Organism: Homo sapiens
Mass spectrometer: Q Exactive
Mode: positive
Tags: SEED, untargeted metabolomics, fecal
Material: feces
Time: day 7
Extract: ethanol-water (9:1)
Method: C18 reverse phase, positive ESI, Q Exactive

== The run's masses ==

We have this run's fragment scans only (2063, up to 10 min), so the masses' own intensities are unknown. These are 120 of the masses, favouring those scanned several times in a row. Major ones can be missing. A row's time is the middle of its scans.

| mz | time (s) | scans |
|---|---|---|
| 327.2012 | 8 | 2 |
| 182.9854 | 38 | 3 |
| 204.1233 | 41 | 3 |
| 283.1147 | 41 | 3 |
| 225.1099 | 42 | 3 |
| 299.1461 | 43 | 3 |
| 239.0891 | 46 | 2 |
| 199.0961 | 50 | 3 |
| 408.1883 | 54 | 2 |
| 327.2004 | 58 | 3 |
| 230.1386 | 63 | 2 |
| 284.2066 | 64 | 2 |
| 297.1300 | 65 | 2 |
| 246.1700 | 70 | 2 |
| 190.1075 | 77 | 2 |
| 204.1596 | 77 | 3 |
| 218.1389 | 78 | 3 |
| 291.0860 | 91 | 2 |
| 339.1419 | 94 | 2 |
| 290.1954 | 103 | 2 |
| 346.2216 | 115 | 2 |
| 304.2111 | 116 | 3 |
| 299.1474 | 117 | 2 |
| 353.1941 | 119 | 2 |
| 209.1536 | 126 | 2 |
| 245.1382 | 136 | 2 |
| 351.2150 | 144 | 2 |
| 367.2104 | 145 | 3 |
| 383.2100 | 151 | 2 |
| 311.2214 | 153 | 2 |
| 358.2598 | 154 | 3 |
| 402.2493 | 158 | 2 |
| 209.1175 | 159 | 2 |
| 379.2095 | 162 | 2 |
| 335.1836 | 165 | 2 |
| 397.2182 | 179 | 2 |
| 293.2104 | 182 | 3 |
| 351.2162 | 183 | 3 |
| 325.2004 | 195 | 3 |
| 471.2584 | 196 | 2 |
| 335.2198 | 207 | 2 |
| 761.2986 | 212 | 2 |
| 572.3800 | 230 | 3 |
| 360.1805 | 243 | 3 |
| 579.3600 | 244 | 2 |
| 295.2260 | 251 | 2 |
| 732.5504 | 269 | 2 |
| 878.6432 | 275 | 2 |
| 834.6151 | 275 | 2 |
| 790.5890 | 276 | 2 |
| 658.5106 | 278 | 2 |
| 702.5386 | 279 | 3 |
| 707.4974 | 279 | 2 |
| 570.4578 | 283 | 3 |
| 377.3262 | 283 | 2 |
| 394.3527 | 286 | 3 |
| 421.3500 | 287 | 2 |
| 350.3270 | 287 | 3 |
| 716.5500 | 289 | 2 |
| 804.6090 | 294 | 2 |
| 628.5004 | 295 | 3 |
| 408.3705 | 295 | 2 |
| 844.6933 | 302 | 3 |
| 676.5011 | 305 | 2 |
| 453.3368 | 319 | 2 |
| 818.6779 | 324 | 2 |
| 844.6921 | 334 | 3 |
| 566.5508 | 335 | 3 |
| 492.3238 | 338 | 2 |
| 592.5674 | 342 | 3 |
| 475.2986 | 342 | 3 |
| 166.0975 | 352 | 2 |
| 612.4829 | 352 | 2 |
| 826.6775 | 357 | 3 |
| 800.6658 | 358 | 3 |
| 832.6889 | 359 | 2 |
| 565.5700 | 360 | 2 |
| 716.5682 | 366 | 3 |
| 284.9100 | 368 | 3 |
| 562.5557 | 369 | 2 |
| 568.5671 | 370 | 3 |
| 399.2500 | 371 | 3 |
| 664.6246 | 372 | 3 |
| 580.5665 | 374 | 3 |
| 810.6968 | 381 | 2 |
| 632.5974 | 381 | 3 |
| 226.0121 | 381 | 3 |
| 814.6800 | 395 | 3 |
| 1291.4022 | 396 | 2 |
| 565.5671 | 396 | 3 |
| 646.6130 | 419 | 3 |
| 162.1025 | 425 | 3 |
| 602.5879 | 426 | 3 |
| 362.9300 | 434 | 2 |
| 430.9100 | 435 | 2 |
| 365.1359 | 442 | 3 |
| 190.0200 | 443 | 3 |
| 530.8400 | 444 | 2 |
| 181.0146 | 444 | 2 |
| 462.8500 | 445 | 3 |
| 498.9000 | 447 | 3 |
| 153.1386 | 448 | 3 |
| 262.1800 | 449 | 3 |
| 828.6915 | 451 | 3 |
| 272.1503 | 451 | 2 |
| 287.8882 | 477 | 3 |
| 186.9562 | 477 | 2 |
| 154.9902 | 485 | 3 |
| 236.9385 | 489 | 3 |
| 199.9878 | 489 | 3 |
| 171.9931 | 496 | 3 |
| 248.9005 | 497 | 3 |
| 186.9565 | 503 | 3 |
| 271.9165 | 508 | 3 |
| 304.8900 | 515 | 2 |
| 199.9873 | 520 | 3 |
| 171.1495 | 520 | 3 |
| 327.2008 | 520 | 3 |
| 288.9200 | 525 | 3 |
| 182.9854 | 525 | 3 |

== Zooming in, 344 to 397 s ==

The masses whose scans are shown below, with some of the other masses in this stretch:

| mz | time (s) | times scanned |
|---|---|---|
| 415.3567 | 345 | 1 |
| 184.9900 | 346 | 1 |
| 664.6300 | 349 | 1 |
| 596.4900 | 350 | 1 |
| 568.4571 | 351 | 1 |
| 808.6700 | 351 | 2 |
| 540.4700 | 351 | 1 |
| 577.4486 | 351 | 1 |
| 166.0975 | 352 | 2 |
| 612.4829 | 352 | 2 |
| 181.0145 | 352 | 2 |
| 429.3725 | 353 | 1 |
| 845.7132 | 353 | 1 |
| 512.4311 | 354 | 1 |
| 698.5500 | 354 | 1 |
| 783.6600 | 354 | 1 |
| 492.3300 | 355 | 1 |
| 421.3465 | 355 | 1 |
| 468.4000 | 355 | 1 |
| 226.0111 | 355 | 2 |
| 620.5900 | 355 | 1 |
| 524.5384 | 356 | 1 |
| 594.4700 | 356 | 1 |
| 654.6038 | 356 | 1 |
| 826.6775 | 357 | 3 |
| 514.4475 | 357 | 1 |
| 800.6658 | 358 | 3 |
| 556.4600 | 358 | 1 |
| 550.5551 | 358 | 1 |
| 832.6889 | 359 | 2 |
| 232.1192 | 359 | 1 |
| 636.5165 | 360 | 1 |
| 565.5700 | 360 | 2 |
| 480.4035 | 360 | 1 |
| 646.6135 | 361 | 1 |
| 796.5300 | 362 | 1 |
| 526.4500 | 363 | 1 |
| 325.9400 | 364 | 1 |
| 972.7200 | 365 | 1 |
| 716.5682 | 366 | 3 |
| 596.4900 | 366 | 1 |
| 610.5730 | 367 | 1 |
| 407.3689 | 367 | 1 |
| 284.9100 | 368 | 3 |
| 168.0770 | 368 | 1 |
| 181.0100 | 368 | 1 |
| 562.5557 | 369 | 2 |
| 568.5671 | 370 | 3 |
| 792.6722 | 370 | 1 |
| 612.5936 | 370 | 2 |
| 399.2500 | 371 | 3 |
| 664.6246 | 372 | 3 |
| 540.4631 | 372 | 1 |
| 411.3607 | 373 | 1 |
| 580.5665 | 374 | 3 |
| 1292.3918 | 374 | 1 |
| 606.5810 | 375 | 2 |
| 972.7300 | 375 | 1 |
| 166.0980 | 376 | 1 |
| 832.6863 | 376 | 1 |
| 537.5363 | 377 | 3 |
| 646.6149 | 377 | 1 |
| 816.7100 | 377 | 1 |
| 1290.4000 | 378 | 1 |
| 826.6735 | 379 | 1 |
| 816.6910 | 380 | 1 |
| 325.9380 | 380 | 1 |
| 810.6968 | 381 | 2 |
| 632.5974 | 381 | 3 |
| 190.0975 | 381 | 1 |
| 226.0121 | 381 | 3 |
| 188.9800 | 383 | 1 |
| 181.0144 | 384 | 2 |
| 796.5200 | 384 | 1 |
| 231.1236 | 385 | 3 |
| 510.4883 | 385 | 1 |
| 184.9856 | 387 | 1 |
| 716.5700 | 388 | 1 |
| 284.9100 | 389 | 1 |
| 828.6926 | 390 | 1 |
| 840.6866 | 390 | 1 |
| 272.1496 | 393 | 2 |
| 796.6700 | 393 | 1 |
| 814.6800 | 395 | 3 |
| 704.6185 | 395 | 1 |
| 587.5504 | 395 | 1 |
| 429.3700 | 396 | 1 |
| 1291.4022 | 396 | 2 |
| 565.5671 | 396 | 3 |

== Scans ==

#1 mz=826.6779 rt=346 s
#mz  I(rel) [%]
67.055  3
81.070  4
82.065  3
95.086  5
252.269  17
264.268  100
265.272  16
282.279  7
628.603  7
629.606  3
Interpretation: Likely formula C48H91NO9 ([M+H]+, ion C48H92NO9+). (p = 0.98).
Peak assignments: m/z 81.070 C6H9+; m/z 95.086 C7H11+; m/z 252.269 C17H34N+; m/z 264.268 C18H34N+; m/z 282.279 C18H36NO+; m/z 628.603 C42H78NO2+

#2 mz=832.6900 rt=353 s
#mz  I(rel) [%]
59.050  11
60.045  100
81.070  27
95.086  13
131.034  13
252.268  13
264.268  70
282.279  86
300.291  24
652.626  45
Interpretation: Likely formula C47H93NO10 ([M+H]+, ion C47H94NO10+). (p = 0.93).
Peak assignments: m/z 59.050 C3H7O+; m/z 60.045 C2H6NO+; m/z 81.070 C6H9+; m/z 95.086 C7H11+; m/z 131.034 C5H7O4+; m/z 252.268 C17H34N+; m/z 264.268 C18H34N+; m/z 282.279 C18H36NO+; m/z 300.291 C18H38NO2+; m/z 652.626 C41H82NO4+

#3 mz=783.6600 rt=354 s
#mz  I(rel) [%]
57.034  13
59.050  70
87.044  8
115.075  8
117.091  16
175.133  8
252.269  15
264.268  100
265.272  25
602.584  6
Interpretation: Low-mass fragments fit 87.044 C4H7O2+, 59.050 C3H7O+, 57.034 C3H5O+.

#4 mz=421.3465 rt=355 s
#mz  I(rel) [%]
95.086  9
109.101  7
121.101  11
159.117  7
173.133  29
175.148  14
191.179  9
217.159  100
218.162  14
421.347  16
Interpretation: The ion is C30H45O+. (p = 0.98).
Peak assignments: m/z 95.086 C7H11+; m/z 109.101 C8H13+; m/z 159.117 C12H15+; m/z 173.133 C13H17+; m/z 175.148 C13H19+; m/z 191.179 C14H23+; m/z 217.159 C15H21O+; m/z 421.347 precursor

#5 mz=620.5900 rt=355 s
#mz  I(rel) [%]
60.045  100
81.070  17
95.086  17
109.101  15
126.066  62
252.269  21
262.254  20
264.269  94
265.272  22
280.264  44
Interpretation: Low-mass fragments fit 109.101 C8H13+, 95.086 C7H11+, 81.070 C6H9+, 60.045 C2H6NO+.

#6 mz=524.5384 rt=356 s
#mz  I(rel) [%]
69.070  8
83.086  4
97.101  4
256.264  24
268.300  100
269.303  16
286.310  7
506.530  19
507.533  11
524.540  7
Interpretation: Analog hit: Cer 34:1;O2 | [M+H-H2O]+ | delta +4.0313 | +H4. That gives C34H70NO2+. Most simply four more hydrogens, position undetermined. The link is tentative.
Peak assignments: m/z 256.264 C16H34NO+; m/z 268.300 C18H38N+; m/z 286.310 C18H40NO+; m/z 506.530 C34H68NO+ loss of H2O; m/z 524.540 precursor

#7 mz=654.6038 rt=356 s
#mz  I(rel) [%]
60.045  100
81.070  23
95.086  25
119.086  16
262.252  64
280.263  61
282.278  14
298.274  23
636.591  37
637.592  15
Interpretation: The ion is C40H80NO5+. (p = 1.00).
Peak assignments: m/z 60.045 C2H6NO+; m/z 81.070 C6H9+; m/z 95.086 C7H11+; m/z 119.086 C9H11+; m/z 262.252 C18H32N+; m/z 280.263 C18H34NO+; m/z 282.278 C18H36NO+; m/z 298.274 C18H36NO2+; m/z 636.591 C40H78NO4+ loss of H2O

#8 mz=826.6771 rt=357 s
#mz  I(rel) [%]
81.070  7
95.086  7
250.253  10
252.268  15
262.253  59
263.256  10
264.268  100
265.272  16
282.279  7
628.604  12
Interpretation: Likely formula C48H91NO9 ([M+H]+, ion C48H92NO9+). (p = 0.97).
Peak assignments: m/z 81.070 C6H9+; m/z 95.086 C7H11+; m/z 250.253 C17H32N+; m/z 252.268 C17H34N+; m/z 262.253 C18H32N+; m/z 264.268 C18H34N+; m/z 282.279 C18H36NO+; m/z 628.604 C42H78NO2+

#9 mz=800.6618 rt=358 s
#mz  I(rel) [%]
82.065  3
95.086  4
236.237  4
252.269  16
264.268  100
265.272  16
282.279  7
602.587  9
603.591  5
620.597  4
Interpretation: Lipid HexCer 40:1;O3 (C46H89NO9, [M+H]+); chains and positions are not fixed. (p = 0.94).
Peak assignments: m/z 252.269 C17H34N+; m/z 264.268 C18H34N+; m/z 282.279 C18H36NO+; m/z 602.587 C40H76NO2+; m/z 620.597 C40H78NO3+

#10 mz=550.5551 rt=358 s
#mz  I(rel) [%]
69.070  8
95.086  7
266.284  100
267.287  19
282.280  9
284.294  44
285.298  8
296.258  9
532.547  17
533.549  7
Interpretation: The ion is C36H72NO2+. (p = 1.00).
Peak assignments: m/z 69.070 C5H9+; m/z 95.086 C7H11+; m/z 266.284 C18H36N+; m/z 282.280 C18H36NO+; m/z 284.294 C18H38NO+; m/z 296.258 C18H34NO2+; m/z 532.547 C36H70NO+ loss of H2O

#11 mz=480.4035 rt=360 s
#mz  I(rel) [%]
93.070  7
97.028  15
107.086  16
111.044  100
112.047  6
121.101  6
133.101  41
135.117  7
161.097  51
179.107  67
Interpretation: Likely formula C29H50O4 ([M+NH4]+, ion C29H54NO4+). (p = 0.97).
Peak assignments: m/z 93.070 C7H9+; m/z 97.028 C5H5O2+; m/z 107.086 C8H11+; m/z 111.044 C6H7O2+; m/z 133.101 C10H13+; m/z 135.117 C10H15+; m/z 161.097 C11H13O+; m/z 179.107 C11H15O2+

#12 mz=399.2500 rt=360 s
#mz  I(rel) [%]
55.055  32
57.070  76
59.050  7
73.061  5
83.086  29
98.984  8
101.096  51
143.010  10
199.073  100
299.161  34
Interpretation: Tri(butoxyethyl)phosphate, CCCCOCCOP(=O)(OCCOCCCC)OCCOCCCC; C18H39O7P, [M+H]+. No standard was run. (p = 0.97). Likely class: Organic phosphoric acids and derivatives.
Peak assignments: m/z 55.055 C4H7+; m/z 57.070 C4H9+; m/z 59.050 C3H7O+; m/z 83.086 C6H11+; m/z 98.984 H4O4P+; m/z 101.096 C6H13O+; m/z 143.010 C2H8O5P+; m/z 199.073 C6H16O5P+; m/z 299.161 C12H28O6P+
Chance of each structure for C18H39O7P [M+H]+: Tri(butoxyethyl)phosphate, CCCCOCCOP(=O)(OCCOCCCC)OCCOCCCC: 97%; other: 3%

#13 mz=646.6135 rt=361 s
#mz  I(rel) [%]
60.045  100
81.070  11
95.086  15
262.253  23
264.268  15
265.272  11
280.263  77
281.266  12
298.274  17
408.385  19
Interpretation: Tentatively the lipid Cer 42:2;O3 (C42H81NO4, [M+H-H2O]+). (p = 0.53).
Peak assignments: m/z 60.045 C2H6NO+; m/z 81.070 C6H9+; m/z 95.086 C7H11+; m/z 262.253 C18H32N+; m/z 264.268 C18H34N+; m/z 280.263 C18H34NO+; m/z 298.274 C18H36NO2+; m/z 408.385 C26H50NO2+

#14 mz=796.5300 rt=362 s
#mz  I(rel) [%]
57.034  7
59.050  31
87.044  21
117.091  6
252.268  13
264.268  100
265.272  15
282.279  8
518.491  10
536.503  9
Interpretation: Low-mass fragments fit 117.091 C6H13O2+, 87.044 C4H7O2+, 59.050 C3H7O+, 57.034 C3H5O+.

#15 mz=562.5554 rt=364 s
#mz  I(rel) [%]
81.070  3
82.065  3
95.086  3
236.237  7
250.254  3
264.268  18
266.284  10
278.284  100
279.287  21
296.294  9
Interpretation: Likely formula C37H73NO3 ([M+H-H2O]+, ion C37H72NO2+). (p = 0.94).
Peak assignments: m/z 236.237 C16H30N+; m/z 264.268 C18H34N+; m/z 266.284 C18H36N+; m/z 278.284 C19H36N+; m/z 296.294 C19H38NO+

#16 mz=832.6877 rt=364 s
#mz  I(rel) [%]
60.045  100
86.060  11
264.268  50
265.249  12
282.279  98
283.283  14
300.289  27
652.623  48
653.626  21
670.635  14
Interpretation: Likely formula C47H93NO10 ([M+H]+, ion C47H94NO10+). (p = 0.98).
Peak assignments: m/z 60.045 C2H6NO+; m/z 86.060 C4H8NO+; m/z 264.268 C18H34N+; m/z 282.279 C18H36NO+; m/z 300.289 C18H38NO2+; m/z 652.623 C41H82NO4+; m/z 670.635 C41H84NO5+

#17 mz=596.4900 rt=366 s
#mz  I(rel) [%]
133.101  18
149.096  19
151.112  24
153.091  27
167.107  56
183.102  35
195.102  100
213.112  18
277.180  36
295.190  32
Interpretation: Likely formula C35H62O6 ([M+NH4]+, ion C35H66NO6+). (p = 0.95).
Peak assignments: m/z 133.101 C10H13+; m/z 149.096 C10H13O+; m/z 151.112 C10H15O+; m/z 153.091 C9H13O2+; m/z 167.107 C10H15O2+; m/z 183.102 C10H15O3+; m/z 195.102 C11H15O3+; m/z 213.112 C11H17O4+; m/z 277.180 C17H25O3+; m/z 295.190 C17H27O4+

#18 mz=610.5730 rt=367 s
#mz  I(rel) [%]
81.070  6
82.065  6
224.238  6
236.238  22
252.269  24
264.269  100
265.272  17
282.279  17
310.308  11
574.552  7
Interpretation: Likely formula C38H75NO4 ([M+H]+, ion C38H76NO4+). This scan alone may not settle the call. (p = 0.74).
Peak assignments: m/z 81.070 C6H9+; m/z 82.065 C5H8N+; m/z 224.238 C15H30N+; m/z 236.238 C16H30N+; m/z 252.269 C17H34N+; m/z 264.269 C18H34N+; m/z 282.279 C18H36NO+

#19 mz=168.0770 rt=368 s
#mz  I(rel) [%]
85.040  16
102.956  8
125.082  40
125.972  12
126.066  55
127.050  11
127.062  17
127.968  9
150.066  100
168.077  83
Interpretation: Likely formula C7H9N3O2 ([M+H]+, ion C7H10N3O2+). (p = 0.94).
Peak assignments: m/z 85.040 C3H5N2O+ loss of C4H5NO; m/z 126.066 C5H8N3O+ loss of C2H2O; m/z 127.050 C5H7N2O2+ loss of C2H3N; m/z 150.066 C7H8N3O+ loss of H2O; m/z 168.077 precursor
Chance of each structure for C7H9N3O2 [M+H]+: N-(6-methoxypyrimidin-4-yl)acetamide, COc1cc(NC(C)=O)ncn1: 6%; CC(=O)c1c(N)nc(C)[nH]c1=O (in silico): 4%; N-(2-methyl-6-oxo-1H-pyrimidin-4-yl)acetamide, CC(=O)Nc1cc(=O)[nH]c(C)n1 (in silico): 3%; other: 87%

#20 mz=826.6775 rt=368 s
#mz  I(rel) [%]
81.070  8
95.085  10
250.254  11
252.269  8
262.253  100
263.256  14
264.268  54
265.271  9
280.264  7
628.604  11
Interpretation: Likely formula C48H91NO9 ([M+H]+, ion C48H92NO9+). (p = 0.96).
Peak assignments: m/z 81.070 C6H9+; m/z 95.085 C7H11+; m/z 250.254 C17H32N+; m/z 252.269 C17H34N+; m/z 262.253 C18H32N+; m/z 264.268 C18H34N+; m/z 280.264 C18H34NO+; m/z 628.604 C42H78NO2+

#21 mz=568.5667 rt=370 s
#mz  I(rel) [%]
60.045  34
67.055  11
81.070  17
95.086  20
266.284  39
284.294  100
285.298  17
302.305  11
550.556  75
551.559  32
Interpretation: [M+H]+ of C36H73NO3. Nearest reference: Cer 36:0;O2; the fit is partial.
Peak assignments: m/z 95.086 C7H11+; m/z 266.284 C18H36N+; m/z 284.294 C18H38NO+; m/z 302.305 C18H40NO2+; m/z 550.556 C36H72NO2+ loss of H2O

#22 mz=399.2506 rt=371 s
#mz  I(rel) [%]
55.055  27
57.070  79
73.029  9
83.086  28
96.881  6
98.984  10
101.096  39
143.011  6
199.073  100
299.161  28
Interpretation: Tri(butoxyethyl)phosphate, CCCCOCCOP(=O)(OCCOCCCC)OCCOCCCC; C18H39O7P, [M+H]+. No standard was run. (p = 0.96). Likely class: Organic phosphoric acids and derivatives.
Peak assignments: m/z 55.055 C4H7+; m/z 57.070 C4H9+; m/z 73.029 C3H5O2+; m/z 83.086 C6H11+; m/z 98.984 H4O4P+; m/z 101.096 C6H13O+; m/z 143.011 C2H8O5P+; m/z 199.073 C6H16O5P+; m/z 299.161 C12H28O6P+
Chance of each structure for C18H39O7P [M+H]+: Tri(butoxyethyl)phosphate, CCCCOCCOP(=O)(OCCOCCCC)OCCOCCCC: 96%; other: 4%

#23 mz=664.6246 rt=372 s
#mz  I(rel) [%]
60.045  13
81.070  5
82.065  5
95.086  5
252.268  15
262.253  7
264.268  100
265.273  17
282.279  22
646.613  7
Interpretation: Likely formula C42H81NO4 ([M+H]+, ion C42H82NO4+). (p = 0.99).
Peak assignments: m/z 60.045 C2H6NO+; m/z 81.070 C6H9+; m/z 82.065 C5H8N+; m/z 95.086 C7H11+; m/z 252.268 C17H34N+; m/z 262.253 C18H32N+; m/z 264.268 C18H34N+; m/z 282.279 C18H36NO+; m/z 646.613 C42H80NO3+ loss of H2O

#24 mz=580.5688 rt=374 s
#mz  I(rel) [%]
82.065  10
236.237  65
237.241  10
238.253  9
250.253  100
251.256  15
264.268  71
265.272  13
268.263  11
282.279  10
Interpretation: Elutes with scan 15, and together they fit one molecule, C37H73NO3, as [M+H-H2O]+ there and [M+H]+ here. ceramide; Cer 37:1;O2; C37H73NO3; [M+H]+.
Peak assignments: m/z 82.065 C5H8N+; m/z 236.237 C16H30N+; m/z 238.253 C16H32N+; m/z 250.253 C17H32N+; m/z 264.268 C18H34N+; m/z 268.263 C17H34NO+; m/z 282.279 C18H36NO+

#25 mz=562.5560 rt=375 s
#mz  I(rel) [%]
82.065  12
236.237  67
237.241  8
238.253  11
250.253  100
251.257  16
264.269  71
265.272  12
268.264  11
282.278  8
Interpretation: Comes out with scan 24, and the two masses fit one molecule, C37H73NO3, as [M+H]+ there and [M+H-H2O]+ here. Fragments are those of a ceramide. Mass fits Cer 37:1;O2, C37H73NO3, as [M+H-H2O]+. Only the total of carbons and double bonds is known.
Peak assignments: m/z 82.065 C5H8N+; m/z 236.237 C16H30N+; m/z 238.253 C16H32N+; m/z 250.253 C17H32N+; m/z 264.269 C18H34N+; m/z 268.264 C17H34NO+; m/z 282.278 C18H36NO+

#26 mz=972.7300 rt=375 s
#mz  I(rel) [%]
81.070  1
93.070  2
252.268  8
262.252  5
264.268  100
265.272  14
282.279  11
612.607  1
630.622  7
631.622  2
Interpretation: Likely formula C54H101NO13 ([M+H]+, ion C54H102NO13+). (p = 0.97). Likely class: Sphingolipids.
Peak assignments: m/z 252.268 C17H34N+; m/z 262.252 C18H32N+; m/z 264.268 C18H34N+; m/z 282.279 C18H36NO+; m/z 630.622 C42H80NO2+

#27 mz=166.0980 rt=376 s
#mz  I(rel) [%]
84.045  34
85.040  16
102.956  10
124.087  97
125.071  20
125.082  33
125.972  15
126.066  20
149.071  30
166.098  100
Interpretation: The ion is C8H12N3O+. (p = 1.00).
Peak assignments: m/z 84.045 C4H6NO+ loss of C4H6N2; m/z 85.040 C3H5N2O+ loss of C5H7N; m/z 124.087 C6H10N3+ loss of C2H2O; m/z 125.071 C6H9N2O+ loss of C2H3N; m/z 126.066 C5H8N3O+ loss of C3H4; m/z 149.071 C8H9N2O+ loss of NH3; m/z 166.098 precursor

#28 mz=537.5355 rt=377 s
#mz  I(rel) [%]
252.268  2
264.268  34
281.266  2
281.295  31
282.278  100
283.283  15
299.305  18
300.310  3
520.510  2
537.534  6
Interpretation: Tentative composition C34H69N2O2+. (p = 0.63).
Peak assignments: m/z 264.268 C18H34N+; m/z 281.295 C18H37N2+; m/z 282.278 C18H36NO+; m/z 299.305 C18H39N2O+; m/z 537.534 precursor
Chance of each structure for C34H68N2O2 [M+H]+: N-[2-(hexadecanoylamino)ethyl]hexadecanamide, CCCCCCCCCCCCCCCC(=O)NCCNC(=O)CCCCCCCCCCCCCCC: 33%; N-(2-aminoethyl)-N-hexadecanoylhexadecanamide, CCCCCCCCCCCCCCCC(=O)N(CCN)C(=O)CCCCCCCCCCCCCCC: 4%; other: 63%

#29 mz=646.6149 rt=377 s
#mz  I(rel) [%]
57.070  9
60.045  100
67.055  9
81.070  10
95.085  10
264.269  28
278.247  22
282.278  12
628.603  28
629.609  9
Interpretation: Tentative composition C42H80NO3+. (p = 0.70).
Peak assignments: m/z 57.070 C4H9+; m/z 60.045 C2H6NO+; m/z 67.055 C5H7+; m/z 81.070 C6H9+; m/z 95.085 C7H11+; m/z 264.269 C18H34N+; m/z 278.247 C18H32NO+; m/z 282.278 C18H36NO+; m/z 628.603 C42H78NO2+ loss of H2O

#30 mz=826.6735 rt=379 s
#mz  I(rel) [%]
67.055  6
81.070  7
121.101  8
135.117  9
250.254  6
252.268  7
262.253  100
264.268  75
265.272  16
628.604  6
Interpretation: Likely formula C48H91NO9 ([M+H]+, ion C48H92NO9+). (p = 0.95).
Peak assignments: m/z 67.055 C5H7+; m/z 81.070 C6H9+; m/z 135.117 C10H15+; m/z 250.254 C17H32N+; m/z 252.268 C17H34N+; m/z 262.253 C18H32N+; m/z 264.268 C18H34N+; m/z 628.604 C42H78NO2+

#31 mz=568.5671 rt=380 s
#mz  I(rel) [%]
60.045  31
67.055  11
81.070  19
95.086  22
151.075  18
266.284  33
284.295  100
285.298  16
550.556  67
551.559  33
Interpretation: C36H73NO3, [M+H]+: Cer 36:0;O2 or an isomer (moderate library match).
Peak assignments: m/z 95.086 C7H11+; m/z 266.284 C18H36N+; m/z 284.295 C18H38NO+; m/z 550.556 C36H72NO2+ loss of H2O

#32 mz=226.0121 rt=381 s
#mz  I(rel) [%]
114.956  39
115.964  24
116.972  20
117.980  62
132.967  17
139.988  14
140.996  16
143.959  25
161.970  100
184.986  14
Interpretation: Likely inorganic or metal-containing ion. (p = 0.80)

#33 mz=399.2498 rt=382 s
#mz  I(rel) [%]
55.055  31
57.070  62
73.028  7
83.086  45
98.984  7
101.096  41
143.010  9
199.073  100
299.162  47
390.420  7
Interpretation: Tri(butoxyethyl)phosphate, CCCCOCCOP(=O)(OCCOCCCC)OCCOCCCC; C18H39O7P, [M+H]+. No standard was run. (p = 0.96). Likely class: Organic phosphoric acids and derivatives.
Peak assignments: m/z 55.055 C4H7+; m/z 57.070 C4H9+; m/z 73.028 C3H5O2+; m/z 83.086 C6H11+; m/z 98.984 H4O4P+; m/z 101.096 C6H13O+; m/z 143.010 C2H8O5P+; m/z 199.073 C6H16O5P+; m/z 299.162 C12H28O6P+
Chance of each structure for C18H39O7P [M+H]+: Tri(butoxyethyl)phosphate, CCCCOCCOP(=O)(OCCOCCCC)OCCOCCCC: 96%; other: 4%

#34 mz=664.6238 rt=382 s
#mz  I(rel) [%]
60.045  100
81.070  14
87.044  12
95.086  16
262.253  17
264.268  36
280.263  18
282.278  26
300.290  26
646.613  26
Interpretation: Tentatively the lipid Cer 42:2;O3 (C42H81NO4, [M+H]+). (p = 0.69).
Peak assignments: m/z 60.045 C2H6NO+; m/z 81.070 C6H9+; m/z 87.044 C4H7O2+; m/z 95.086 C7H11+; m/z 262.253 C18H32N+; m/z 264.268 C18H34N+; m/z 280.263 C18H34NO+; m/z 282.278 C18H36NO+; m/z 300.290 C18H38NO2+; m/z 646.613 C42H80NO3+ loss of H2O

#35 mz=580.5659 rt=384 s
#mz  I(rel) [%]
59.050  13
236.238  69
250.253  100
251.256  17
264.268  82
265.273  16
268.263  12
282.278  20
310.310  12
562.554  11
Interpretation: This mass peaks at the same time as that of scan 15, and the two masses fit one molecule, C37H73NO3, as [M+H-H2O]+ there and [M+H]+ here. Level 3: Cer 37:1;O2 | C37H73NO3 | [M+H]+.
Peak assignments: m/z 59.050 C3H7O+; m/z 236.238 C16H30N+; m/z 250.253 C17H32N+; m/z 264.268 C18H34N+; m/z 268.263 C17H34NO+; m/z 282.278 C18H36NO+; m/z 310.310 C20H40NO+; m/z 562.554 C37H72NO2+ loss of H2O

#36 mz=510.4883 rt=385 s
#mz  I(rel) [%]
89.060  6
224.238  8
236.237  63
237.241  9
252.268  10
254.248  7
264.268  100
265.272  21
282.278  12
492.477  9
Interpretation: ceramide; Cer 32:1;O2; C32H63NO3; [M+H]+.
Peak assignments: m/z 224.238 C15H30N+; m/z 236.237 C16H30N+; m/z 252.268 C17H34N+; m/z 254.248 C16H32NO+; m/z 264.268 C18H34N+; m/z 282.278 C18H36NO+; m/z 492.477 C32H62NO2+ loss of H2O

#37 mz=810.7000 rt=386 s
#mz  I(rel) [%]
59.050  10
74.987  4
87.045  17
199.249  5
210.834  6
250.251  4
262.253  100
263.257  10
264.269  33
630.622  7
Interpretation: Low-mass fragments fit 87.045 C4H7O2+, 59.050 C3H7O+.

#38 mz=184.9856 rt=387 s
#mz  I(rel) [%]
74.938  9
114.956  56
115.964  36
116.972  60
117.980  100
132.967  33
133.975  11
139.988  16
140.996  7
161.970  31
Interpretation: Likely inorganic or metal-containing ion. (p = 0.80)

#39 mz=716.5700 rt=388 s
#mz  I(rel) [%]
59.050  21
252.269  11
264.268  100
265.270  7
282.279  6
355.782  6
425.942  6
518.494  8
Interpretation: Tentatively the lipid HexCer 34:1;O3 (C40H77NO9, [M+H]+). (p = 0.69).
Peak assignments: m/z 59.050 C3H7O+; m/z 252.269 C17H34N+; m/z 264.268 C18H34N+; m/z 282.279 C18H36NO+; m/z 518.494 C34H64NO2+

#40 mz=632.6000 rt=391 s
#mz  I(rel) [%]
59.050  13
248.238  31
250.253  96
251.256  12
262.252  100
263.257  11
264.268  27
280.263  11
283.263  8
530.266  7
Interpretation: Probably Cer 41:3;O2, C41H77NO3, as [M+H]+. This scan alone may not settle the call. (p = 0.74).
Peak assignments: m/z 59.050 C3H7O+; m/z 248.238 C17H30N+; m/z 250.253 C17H32N+; m/z 262.252 C18H32N+; m/z 264.268 C18H34N+; m/z 280.263 C18H34NO+; m/z 283.263 C18H35O2+

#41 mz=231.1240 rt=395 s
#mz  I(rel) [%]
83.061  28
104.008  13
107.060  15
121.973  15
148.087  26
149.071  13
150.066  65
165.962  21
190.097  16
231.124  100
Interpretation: Tentative composition C12H15N4O+. Another ion of the same compound would help confirm this. (p = 0.75).
Peak assignments: m/z 83.061 C4H7N2+; m/z 107.060 C6H7N2+; m/z 148.087 C8H10N3+ loss of C4H5NO; m/z 149.071 C8H9N2O+ loss of C4H6N2; m/z 150.066 C7H8N3O+ loss of C5H7N; m/z 190.097 C10H12N3O+ loss of C2H3N; m/z 231.124 precursor

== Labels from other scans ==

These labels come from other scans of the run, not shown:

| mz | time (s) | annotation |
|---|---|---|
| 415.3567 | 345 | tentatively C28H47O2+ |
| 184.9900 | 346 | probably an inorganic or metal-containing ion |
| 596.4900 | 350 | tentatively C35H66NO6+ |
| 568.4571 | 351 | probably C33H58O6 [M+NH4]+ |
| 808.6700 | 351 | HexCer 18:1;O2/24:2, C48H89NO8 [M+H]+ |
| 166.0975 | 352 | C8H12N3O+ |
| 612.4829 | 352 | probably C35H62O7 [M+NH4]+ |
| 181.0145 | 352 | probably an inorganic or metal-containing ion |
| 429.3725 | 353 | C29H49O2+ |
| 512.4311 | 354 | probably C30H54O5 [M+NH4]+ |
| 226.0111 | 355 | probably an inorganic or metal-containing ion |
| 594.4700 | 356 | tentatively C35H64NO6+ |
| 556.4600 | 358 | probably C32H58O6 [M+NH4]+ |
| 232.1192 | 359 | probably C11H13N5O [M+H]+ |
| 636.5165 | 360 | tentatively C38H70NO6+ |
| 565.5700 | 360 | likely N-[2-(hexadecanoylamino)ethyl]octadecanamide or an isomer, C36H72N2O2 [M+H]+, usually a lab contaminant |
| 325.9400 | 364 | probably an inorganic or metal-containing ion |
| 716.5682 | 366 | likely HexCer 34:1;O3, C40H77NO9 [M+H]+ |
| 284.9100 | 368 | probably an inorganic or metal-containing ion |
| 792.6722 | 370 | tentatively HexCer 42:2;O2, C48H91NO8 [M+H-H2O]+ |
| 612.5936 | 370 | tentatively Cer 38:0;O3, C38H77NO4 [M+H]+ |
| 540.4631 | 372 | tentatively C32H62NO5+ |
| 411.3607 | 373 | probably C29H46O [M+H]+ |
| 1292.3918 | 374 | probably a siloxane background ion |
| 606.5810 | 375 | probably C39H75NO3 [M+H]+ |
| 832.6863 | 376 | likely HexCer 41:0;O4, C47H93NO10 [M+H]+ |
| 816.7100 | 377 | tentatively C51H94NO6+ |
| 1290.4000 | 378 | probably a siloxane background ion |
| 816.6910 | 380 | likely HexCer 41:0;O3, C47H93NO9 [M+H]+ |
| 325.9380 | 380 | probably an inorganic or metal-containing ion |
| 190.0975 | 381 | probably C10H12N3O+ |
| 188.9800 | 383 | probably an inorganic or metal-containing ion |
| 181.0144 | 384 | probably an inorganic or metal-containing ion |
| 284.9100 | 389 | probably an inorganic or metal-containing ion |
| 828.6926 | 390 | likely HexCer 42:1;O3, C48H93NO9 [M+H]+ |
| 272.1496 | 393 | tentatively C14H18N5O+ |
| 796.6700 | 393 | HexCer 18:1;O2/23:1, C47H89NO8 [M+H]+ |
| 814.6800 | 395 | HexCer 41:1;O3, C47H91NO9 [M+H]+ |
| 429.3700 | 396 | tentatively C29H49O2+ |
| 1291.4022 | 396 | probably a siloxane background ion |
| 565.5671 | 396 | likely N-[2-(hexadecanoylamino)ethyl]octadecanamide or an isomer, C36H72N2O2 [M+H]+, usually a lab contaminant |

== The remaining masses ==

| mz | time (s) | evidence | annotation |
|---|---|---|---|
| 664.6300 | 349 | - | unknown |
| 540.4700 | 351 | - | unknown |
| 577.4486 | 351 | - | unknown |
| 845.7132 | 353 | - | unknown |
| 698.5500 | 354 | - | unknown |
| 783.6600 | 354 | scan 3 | unknown |
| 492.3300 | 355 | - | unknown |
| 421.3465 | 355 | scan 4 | C30H45O+ |
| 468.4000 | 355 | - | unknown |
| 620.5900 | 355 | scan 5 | unknown |
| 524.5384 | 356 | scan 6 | C34H70NO2+ |
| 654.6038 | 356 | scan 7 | C40H80NO5+ |
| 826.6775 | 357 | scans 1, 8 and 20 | probably C48H91NO9 [M+H]+ |
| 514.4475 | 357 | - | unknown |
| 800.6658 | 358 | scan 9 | HexCer 40:1;O3, C46H89NO9 [M+H]+ |
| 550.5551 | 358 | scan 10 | C36H72NO2+ |
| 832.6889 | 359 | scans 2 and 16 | probably C47H93NO10 [M+H]+ |
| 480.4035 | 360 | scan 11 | probably C29H50O4 [M+NH4]+ |
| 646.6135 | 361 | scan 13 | tentatively Cer 42:2;O3, C42H81NO4 [M+H-H2O]+ |
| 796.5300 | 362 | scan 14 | unknown |
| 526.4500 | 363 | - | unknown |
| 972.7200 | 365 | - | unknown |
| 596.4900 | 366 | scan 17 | probably C35H62O6 [M+NH4]+ |
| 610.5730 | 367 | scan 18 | probably C38H75NO4 [M+H]+ |
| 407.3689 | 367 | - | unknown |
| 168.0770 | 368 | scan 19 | probably C7H9N3O2 [M+H]+ |
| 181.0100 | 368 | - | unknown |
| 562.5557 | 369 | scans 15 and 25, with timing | probably [M+H-H2O]+ of the molecule that gives 580.5665 (Cer 37:1;O2) |
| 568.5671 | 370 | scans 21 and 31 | tentatively Cer 36:0;O2 or an isomer, C36H73NO3 [M+H]+ |
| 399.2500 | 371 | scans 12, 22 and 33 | Tri(butoxyethyl)phosphate, C18H39O7P [M+H]+, usually a lab contaminant |
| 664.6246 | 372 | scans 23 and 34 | tentatively Cer 42:2;O3, C42H81NO4 [M+H]+ |
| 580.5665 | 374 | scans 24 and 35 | Cer 37:1;O2, C37H73NO3 [M+H]+ |
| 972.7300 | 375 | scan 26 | probably C54H101NO13 [M+H]+ |
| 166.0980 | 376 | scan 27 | C8H12N3O+ |
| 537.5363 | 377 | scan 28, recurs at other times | tentatively C34H69N2O2+ (perhaps background, or a peak's tail) |
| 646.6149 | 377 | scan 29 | tentatively C42H80NO3+ |
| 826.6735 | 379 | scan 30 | probably C48H91NO9 [M+H]+ |
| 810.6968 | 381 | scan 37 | unknown |
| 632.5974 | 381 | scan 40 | likely Cer 41:3;O2, C41H77NO3 [M+H]+ |
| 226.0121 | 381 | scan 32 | probably an inorganic or metal-containing ion |
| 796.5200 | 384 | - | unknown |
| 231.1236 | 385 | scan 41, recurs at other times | tentatively C12H15N4O+ (perhaps background, or a peak's tail) |
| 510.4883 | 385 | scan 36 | Cer 32:1;O2, C32H63NO3 [M+H]+ |
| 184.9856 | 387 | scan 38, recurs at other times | probably an inorganic or metal-containing ion (perhaps background, or a peak's tail) |
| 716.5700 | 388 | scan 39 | tentatively HexCer 34:1;O3, C40H77NO9 [M+H]+ |
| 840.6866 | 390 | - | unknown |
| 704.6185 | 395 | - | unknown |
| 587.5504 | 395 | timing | probably [M+Na]+ of the molecule that gives 565.5671 (likely N-[2-(hexadecanoylamino)ethyl]octadecanamide or an isomer), usually a lab contaminant |

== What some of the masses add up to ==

- At 374 s, 2 masses probably come from one molecule, Cer 37:1;O2 (C37H73NO3): 580.5665 [M+H]+ and 562.5557 [M+H-H2O]+.
- At 396 s, 2 masses probably come from one molecule, likely N-[2-(hexadecanoylamino)ethyl]octadecanamide or an isomer (C36H72N2O2), usually a lab contaminant: 565.5671 [M+H]+ and 587.5504 [M+Na]+.